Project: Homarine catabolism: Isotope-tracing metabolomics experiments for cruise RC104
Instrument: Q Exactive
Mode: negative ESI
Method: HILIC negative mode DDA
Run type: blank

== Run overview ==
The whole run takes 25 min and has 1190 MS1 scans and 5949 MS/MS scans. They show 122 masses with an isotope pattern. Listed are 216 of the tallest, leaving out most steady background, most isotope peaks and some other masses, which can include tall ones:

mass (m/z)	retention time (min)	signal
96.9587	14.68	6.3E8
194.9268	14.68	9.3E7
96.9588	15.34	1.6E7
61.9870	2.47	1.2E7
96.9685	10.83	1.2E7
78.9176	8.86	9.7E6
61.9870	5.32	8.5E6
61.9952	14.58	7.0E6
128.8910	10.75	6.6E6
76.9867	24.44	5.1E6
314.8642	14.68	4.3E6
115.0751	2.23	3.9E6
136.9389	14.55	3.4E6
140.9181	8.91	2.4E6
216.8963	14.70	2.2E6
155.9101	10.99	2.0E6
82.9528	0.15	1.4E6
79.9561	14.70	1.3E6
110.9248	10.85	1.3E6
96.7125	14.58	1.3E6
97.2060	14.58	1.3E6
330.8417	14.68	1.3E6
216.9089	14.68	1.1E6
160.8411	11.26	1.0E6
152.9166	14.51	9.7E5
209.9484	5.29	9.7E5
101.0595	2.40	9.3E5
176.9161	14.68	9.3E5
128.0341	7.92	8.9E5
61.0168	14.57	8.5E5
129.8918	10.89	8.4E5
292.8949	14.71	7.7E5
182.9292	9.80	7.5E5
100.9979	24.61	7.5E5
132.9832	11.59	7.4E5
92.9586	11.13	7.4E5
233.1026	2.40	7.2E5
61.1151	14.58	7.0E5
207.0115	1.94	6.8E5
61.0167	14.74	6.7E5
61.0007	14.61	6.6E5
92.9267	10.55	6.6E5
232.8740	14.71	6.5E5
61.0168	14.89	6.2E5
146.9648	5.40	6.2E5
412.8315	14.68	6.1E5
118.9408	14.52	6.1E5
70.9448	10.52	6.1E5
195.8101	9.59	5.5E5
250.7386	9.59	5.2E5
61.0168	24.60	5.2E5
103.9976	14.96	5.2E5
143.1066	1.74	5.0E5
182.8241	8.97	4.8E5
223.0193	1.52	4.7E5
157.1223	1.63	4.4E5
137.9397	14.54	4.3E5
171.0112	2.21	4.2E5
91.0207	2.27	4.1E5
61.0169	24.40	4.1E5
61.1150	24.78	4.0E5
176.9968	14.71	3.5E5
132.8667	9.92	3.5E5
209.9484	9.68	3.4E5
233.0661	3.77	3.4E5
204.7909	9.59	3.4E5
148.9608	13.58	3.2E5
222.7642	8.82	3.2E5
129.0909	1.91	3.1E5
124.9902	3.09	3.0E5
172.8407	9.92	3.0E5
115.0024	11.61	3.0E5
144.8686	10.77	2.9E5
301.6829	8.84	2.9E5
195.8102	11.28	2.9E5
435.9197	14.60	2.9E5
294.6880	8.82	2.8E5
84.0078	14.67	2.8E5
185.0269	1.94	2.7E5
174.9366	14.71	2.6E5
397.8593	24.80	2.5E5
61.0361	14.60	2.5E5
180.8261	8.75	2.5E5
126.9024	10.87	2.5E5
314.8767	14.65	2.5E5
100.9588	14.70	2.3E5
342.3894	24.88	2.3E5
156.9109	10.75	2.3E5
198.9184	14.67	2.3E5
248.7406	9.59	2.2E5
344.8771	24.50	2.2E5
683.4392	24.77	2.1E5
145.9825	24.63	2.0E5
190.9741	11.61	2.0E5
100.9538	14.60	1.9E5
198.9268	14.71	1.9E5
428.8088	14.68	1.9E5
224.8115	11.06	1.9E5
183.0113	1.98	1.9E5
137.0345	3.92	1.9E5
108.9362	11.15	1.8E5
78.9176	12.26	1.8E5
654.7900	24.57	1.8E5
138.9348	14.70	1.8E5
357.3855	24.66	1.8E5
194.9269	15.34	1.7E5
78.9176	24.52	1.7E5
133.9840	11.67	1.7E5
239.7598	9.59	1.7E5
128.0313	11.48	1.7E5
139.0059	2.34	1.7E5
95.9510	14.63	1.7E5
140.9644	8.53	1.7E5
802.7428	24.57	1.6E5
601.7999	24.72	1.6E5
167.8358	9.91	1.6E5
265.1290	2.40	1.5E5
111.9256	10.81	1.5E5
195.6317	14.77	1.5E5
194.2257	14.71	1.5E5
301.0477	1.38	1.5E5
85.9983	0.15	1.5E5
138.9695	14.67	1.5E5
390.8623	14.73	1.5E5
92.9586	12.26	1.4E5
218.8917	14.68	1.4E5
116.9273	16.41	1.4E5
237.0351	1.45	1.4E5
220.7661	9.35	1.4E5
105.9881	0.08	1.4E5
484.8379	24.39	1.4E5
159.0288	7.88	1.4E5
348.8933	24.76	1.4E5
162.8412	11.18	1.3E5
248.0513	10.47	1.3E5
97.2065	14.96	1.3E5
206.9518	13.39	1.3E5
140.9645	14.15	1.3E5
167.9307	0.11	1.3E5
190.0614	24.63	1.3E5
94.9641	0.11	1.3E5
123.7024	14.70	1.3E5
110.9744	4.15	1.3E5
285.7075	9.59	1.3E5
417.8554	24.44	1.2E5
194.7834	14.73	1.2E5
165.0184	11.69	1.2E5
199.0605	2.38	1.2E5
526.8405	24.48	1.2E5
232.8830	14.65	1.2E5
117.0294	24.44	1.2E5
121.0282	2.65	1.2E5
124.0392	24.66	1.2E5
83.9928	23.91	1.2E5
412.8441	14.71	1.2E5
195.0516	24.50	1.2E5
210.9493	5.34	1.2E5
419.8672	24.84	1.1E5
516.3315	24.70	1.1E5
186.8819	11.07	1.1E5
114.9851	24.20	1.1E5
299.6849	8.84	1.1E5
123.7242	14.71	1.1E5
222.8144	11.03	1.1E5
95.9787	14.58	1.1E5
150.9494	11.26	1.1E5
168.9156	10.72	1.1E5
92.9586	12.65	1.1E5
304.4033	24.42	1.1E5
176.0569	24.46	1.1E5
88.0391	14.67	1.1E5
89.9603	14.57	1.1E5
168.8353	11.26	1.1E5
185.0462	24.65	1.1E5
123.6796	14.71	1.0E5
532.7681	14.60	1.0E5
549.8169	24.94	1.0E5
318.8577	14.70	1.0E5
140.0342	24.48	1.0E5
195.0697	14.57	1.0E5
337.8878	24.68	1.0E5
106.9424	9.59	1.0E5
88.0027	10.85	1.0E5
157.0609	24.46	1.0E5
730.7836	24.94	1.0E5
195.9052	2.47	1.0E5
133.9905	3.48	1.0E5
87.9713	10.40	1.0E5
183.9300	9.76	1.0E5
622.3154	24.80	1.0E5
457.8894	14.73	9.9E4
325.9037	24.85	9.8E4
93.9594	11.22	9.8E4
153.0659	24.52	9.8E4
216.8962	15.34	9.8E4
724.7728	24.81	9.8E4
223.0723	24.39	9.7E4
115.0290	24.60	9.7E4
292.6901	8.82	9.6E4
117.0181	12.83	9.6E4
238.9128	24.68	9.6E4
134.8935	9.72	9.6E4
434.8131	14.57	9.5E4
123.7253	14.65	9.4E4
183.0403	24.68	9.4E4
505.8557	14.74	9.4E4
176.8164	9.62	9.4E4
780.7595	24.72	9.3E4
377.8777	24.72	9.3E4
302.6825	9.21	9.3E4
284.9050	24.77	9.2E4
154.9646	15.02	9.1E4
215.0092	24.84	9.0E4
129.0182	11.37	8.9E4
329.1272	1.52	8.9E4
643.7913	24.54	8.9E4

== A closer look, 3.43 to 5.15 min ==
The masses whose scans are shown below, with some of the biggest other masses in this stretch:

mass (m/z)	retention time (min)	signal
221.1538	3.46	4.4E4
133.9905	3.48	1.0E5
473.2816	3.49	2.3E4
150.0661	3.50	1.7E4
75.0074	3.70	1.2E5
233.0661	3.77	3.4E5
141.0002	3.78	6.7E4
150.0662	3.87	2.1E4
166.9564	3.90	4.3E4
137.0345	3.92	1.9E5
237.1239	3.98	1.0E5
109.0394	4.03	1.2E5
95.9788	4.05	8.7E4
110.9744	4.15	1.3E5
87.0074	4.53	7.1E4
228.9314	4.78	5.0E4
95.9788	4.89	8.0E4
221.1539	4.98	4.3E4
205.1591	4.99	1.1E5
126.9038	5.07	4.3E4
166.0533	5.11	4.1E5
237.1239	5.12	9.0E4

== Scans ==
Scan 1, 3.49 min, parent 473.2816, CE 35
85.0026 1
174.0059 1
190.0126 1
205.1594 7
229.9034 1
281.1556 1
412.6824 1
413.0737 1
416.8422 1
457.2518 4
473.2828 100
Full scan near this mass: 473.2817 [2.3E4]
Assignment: Best ion formula, uncertain: C28H42O4P-. This scan alone may not settle the call.
Possible structures for C28H43O4P [M-H]- (probability):
- CC(C)(C)CC(C)(C)c1ccc(OP(=O)(O)Oc2ccc(C(C)(C)CC(C)(C)C)cc2)cc1 (22%)
- bis(2,3-dibutylphenyl) hydrogen phosphate, CCCCc1cccc(OP(=O)(O)Oc2cccc(CCCC)c2CCCC)c1CCCC (4%)
- bis(4-octylphenyl) hydrogen phosphate, CCCCCCCCc1ccc(OP(=O)(O)Oc2ccc(CCCCCCCC)cc2)cc1 (4%)
- bis(2,4-ditert-butylphenyl) hydrogen phosphate, CC(C)(C)c1ccc(OP(=O)(O)Oc2ccc(C(C)(C)C)cc2C(C)(C)C)c(C(C)(C)C)c1 (3%)
- other (67%)
Peak formulas, by exact mass:
- 473.2828 precursor
- 457.2518 C27H38O4P- (loss of CH4)
- 205.1594 C14H21O-

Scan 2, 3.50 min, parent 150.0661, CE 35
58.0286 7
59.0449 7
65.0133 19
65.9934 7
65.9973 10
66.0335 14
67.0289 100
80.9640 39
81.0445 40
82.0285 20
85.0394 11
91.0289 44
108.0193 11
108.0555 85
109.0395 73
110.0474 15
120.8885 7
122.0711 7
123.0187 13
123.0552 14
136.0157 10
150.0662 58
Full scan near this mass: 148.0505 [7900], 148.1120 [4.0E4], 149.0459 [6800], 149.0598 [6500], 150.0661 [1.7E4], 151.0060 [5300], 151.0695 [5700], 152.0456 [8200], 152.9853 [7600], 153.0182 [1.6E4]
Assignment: Precursor loses HCN to 123.0552, C2H2O to 108.0555, C3H6 to 108.0193. No confident formula. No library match.

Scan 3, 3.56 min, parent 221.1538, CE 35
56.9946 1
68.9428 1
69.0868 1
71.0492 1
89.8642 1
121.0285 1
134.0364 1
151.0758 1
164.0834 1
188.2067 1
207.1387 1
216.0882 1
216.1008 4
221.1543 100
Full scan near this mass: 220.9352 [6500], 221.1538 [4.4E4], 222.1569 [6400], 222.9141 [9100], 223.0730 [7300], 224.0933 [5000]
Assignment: The ion is C14H21O2-. This scan alone may not settle the call.

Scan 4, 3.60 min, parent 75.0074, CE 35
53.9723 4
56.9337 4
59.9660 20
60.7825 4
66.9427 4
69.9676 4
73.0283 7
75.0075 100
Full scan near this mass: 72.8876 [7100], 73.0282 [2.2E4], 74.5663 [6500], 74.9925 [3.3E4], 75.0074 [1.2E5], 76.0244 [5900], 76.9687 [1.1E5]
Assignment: Likely inorganic or metal-containing ion.

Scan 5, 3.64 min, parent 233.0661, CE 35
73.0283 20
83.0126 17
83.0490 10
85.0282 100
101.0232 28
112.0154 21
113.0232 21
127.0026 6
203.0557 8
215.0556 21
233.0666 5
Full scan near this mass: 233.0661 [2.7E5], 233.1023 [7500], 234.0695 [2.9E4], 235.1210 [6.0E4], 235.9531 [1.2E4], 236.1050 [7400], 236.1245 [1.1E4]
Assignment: Best ion formula, uncertain: C9H13O7-.

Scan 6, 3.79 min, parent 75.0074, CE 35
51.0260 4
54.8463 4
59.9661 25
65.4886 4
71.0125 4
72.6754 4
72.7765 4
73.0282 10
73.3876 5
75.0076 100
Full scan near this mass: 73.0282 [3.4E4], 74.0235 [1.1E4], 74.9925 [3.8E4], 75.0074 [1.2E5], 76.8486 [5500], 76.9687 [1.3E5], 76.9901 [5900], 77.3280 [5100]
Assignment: Likely inorganic or metal-containing ion. This scan alone may not settle the call.

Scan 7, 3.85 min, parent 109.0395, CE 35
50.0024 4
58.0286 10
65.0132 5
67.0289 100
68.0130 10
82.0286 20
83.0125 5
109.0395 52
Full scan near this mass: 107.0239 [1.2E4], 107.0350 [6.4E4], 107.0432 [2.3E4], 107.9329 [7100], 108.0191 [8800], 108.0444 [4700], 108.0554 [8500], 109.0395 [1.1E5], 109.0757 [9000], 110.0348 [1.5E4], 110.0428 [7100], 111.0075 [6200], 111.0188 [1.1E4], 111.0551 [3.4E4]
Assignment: Precursor loses HCN to 82.0286, C2H2O to 67.0289. No confident formula. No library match.

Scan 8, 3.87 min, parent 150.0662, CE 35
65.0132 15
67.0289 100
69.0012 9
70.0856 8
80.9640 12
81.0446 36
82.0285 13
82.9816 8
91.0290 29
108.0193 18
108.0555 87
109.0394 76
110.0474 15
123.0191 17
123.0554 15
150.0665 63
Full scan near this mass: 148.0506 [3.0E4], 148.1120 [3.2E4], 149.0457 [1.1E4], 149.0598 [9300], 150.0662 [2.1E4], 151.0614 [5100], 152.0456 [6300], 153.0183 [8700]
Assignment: Precursor loses HCN to 123.0554, C2H2O to 108.0555, C3H6 to 108.0193. No confident formula. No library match.

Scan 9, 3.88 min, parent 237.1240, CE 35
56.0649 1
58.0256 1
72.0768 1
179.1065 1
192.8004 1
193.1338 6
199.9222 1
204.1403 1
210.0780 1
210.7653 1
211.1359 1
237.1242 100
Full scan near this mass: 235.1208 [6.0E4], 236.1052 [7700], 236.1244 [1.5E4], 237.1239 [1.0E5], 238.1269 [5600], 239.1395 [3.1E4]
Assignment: The ion is C12H17N2O3-. This scan alone may not settle the call.

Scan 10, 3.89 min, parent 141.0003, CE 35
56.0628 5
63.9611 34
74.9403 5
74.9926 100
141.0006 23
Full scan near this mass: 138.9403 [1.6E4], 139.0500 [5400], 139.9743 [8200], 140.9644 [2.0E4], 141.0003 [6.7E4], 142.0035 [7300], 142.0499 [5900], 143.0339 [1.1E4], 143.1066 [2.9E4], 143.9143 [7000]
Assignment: Likely inorganic or metal-containing ion. This scan alone may not settle the call.

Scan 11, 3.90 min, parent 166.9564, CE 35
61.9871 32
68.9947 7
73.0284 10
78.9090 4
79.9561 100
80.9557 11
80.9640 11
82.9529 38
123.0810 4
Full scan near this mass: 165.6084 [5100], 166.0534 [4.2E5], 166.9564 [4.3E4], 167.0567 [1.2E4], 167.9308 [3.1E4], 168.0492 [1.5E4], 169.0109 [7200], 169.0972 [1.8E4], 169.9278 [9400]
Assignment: Likely inorganic or metal-containing ion.

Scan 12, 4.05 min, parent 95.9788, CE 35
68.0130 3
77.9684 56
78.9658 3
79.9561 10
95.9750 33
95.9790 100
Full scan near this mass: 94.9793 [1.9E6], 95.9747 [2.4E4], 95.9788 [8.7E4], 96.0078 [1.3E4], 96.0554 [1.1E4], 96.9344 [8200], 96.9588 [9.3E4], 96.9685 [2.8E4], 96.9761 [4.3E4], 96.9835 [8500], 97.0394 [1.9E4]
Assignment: Likely inorganic or metal-containing ion.

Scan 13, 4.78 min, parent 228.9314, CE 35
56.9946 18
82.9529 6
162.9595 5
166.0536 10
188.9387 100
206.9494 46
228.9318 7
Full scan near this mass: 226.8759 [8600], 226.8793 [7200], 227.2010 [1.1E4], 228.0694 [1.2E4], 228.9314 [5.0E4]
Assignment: Likely inorganic or metal-containing ion.

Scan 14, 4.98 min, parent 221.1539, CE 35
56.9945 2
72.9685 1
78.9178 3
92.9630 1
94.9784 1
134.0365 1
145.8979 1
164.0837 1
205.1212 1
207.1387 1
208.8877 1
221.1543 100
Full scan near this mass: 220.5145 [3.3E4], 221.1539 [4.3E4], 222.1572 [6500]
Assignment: The ion is C14H21O2-. May be an in-source fragment.

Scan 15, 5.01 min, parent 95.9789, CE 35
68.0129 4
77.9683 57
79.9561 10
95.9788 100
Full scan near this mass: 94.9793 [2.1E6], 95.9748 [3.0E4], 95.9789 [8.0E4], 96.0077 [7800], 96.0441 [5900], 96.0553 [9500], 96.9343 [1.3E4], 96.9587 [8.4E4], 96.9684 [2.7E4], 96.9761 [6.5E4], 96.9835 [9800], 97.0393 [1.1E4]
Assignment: Likely inorganic or metal-containing ion.

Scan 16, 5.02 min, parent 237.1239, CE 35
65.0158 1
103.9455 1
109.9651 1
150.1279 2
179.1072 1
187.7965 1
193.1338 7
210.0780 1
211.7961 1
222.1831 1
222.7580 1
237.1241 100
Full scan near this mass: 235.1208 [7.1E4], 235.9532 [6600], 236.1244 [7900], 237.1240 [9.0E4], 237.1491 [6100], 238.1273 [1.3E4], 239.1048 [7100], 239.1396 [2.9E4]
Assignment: Best ion formula, uncertain: C12H17N2O3-. This scan alone may not settle the call.

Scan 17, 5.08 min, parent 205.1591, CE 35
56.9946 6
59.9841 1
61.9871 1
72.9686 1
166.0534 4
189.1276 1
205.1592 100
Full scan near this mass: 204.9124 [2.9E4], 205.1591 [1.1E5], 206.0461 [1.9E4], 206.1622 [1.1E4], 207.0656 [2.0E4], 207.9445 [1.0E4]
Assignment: Best ion formula, uncertain: C14H21O-. This scan alone may not settle the call.

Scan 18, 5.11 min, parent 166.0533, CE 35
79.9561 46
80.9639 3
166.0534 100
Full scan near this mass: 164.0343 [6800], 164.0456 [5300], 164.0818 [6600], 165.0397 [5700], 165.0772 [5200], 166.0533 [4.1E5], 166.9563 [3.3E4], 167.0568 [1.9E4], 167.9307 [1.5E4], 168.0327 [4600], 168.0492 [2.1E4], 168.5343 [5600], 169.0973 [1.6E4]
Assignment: Likely inorganic or metal-containing ion. This scan alone may not settle the call.

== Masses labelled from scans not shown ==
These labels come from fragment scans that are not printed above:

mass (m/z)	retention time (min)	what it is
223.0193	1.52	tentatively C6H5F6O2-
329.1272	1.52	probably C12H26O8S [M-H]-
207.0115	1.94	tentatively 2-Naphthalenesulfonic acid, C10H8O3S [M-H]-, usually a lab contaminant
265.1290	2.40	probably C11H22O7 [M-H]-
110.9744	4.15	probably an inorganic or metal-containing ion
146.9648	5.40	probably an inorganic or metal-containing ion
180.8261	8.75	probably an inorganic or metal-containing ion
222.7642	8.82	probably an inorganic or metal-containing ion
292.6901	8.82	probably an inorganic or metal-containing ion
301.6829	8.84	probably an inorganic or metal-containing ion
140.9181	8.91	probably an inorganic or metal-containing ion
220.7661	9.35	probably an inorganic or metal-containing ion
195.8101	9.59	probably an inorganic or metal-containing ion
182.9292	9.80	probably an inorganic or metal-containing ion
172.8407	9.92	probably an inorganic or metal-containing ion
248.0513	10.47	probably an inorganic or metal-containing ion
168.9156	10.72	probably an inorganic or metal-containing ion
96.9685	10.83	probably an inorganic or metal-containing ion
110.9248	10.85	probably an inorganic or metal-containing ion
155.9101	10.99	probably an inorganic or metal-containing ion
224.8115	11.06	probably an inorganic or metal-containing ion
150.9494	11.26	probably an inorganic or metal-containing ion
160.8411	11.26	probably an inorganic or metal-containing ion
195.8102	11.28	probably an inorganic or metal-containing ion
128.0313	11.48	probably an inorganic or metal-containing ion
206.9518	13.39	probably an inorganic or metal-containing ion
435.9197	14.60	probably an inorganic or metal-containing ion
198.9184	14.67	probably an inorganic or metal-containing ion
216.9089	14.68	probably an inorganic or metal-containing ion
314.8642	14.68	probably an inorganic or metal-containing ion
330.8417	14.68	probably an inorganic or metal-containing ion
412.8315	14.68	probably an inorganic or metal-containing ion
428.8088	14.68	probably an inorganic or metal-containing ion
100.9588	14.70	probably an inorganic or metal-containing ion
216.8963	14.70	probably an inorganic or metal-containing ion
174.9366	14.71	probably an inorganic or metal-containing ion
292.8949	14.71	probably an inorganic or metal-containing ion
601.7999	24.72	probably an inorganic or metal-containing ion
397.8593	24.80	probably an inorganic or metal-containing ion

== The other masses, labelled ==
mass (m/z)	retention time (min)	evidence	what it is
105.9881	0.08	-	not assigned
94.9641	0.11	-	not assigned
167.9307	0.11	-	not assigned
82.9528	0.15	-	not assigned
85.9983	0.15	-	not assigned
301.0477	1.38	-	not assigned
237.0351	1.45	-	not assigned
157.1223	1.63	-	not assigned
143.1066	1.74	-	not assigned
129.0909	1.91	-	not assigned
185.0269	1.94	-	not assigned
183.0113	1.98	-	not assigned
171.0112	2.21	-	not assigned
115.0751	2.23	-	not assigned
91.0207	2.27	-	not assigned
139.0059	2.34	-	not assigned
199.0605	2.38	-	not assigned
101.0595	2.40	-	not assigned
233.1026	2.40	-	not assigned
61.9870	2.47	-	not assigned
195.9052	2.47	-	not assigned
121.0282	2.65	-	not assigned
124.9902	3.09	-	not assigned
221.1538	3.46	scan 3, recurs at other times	probably C14H21O2- (perhaps background, or a peak's tail)
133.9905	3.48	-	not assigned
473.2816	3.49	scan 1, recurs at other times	tentatively C28H42O4P- (perhaps background, or a peak's tail)
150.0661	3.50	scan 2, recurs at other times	not assigned (perhaps background, or a peak's tail)
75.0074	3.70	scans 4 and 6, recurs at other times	probably an inorganic or metal-containing ion (perhaps background, or a peak's tail)
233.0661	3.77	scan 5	tentatively C9H13O7-
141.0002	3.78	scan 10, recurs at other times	probably an inorganic or metal-containing ion (perhaps background, or a peak's tail)
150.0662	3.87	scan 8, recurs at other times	not assigned (perhaps background, or a peak's tail)
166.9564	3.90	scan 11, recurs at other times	probably an inorganic or metal-containing ion (perhaps background, or a peak's tail)
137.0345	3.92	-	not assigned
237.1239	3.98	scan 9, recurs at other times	probably C12H17N2O3- (perhaps background, or a peak's tail)
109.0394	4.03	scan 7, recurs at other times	not assigned (perhaps background, or a peak's tail)
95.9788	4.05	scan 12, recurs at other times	probably an inorganic or metal-containing ion (perhaps background, or a peak's tail)
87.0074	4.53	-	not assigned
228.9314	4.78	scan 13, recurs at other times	probably an inorganic or metal-containing ion (perhaps background, or a peak's tail)
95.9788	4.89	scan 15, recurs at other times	probably an inorganic or metal-containing ion (perhaps background, or a peak's tail)
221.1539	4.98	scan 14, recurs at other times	probably C14H21O2- (perhaps background, or a peak's tail)
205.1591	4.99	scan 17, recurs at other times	tentatively C14H21O- (perhaps background, or a peak's tail)
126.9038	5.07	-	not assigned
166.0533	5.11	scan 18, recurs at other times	probably an inorganic or metal-containing ion (perhaps background, or a peak's tail)
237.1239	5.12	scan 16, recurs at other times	tentatively C12H17N2O3- (perhaps background, or a peak's tail)
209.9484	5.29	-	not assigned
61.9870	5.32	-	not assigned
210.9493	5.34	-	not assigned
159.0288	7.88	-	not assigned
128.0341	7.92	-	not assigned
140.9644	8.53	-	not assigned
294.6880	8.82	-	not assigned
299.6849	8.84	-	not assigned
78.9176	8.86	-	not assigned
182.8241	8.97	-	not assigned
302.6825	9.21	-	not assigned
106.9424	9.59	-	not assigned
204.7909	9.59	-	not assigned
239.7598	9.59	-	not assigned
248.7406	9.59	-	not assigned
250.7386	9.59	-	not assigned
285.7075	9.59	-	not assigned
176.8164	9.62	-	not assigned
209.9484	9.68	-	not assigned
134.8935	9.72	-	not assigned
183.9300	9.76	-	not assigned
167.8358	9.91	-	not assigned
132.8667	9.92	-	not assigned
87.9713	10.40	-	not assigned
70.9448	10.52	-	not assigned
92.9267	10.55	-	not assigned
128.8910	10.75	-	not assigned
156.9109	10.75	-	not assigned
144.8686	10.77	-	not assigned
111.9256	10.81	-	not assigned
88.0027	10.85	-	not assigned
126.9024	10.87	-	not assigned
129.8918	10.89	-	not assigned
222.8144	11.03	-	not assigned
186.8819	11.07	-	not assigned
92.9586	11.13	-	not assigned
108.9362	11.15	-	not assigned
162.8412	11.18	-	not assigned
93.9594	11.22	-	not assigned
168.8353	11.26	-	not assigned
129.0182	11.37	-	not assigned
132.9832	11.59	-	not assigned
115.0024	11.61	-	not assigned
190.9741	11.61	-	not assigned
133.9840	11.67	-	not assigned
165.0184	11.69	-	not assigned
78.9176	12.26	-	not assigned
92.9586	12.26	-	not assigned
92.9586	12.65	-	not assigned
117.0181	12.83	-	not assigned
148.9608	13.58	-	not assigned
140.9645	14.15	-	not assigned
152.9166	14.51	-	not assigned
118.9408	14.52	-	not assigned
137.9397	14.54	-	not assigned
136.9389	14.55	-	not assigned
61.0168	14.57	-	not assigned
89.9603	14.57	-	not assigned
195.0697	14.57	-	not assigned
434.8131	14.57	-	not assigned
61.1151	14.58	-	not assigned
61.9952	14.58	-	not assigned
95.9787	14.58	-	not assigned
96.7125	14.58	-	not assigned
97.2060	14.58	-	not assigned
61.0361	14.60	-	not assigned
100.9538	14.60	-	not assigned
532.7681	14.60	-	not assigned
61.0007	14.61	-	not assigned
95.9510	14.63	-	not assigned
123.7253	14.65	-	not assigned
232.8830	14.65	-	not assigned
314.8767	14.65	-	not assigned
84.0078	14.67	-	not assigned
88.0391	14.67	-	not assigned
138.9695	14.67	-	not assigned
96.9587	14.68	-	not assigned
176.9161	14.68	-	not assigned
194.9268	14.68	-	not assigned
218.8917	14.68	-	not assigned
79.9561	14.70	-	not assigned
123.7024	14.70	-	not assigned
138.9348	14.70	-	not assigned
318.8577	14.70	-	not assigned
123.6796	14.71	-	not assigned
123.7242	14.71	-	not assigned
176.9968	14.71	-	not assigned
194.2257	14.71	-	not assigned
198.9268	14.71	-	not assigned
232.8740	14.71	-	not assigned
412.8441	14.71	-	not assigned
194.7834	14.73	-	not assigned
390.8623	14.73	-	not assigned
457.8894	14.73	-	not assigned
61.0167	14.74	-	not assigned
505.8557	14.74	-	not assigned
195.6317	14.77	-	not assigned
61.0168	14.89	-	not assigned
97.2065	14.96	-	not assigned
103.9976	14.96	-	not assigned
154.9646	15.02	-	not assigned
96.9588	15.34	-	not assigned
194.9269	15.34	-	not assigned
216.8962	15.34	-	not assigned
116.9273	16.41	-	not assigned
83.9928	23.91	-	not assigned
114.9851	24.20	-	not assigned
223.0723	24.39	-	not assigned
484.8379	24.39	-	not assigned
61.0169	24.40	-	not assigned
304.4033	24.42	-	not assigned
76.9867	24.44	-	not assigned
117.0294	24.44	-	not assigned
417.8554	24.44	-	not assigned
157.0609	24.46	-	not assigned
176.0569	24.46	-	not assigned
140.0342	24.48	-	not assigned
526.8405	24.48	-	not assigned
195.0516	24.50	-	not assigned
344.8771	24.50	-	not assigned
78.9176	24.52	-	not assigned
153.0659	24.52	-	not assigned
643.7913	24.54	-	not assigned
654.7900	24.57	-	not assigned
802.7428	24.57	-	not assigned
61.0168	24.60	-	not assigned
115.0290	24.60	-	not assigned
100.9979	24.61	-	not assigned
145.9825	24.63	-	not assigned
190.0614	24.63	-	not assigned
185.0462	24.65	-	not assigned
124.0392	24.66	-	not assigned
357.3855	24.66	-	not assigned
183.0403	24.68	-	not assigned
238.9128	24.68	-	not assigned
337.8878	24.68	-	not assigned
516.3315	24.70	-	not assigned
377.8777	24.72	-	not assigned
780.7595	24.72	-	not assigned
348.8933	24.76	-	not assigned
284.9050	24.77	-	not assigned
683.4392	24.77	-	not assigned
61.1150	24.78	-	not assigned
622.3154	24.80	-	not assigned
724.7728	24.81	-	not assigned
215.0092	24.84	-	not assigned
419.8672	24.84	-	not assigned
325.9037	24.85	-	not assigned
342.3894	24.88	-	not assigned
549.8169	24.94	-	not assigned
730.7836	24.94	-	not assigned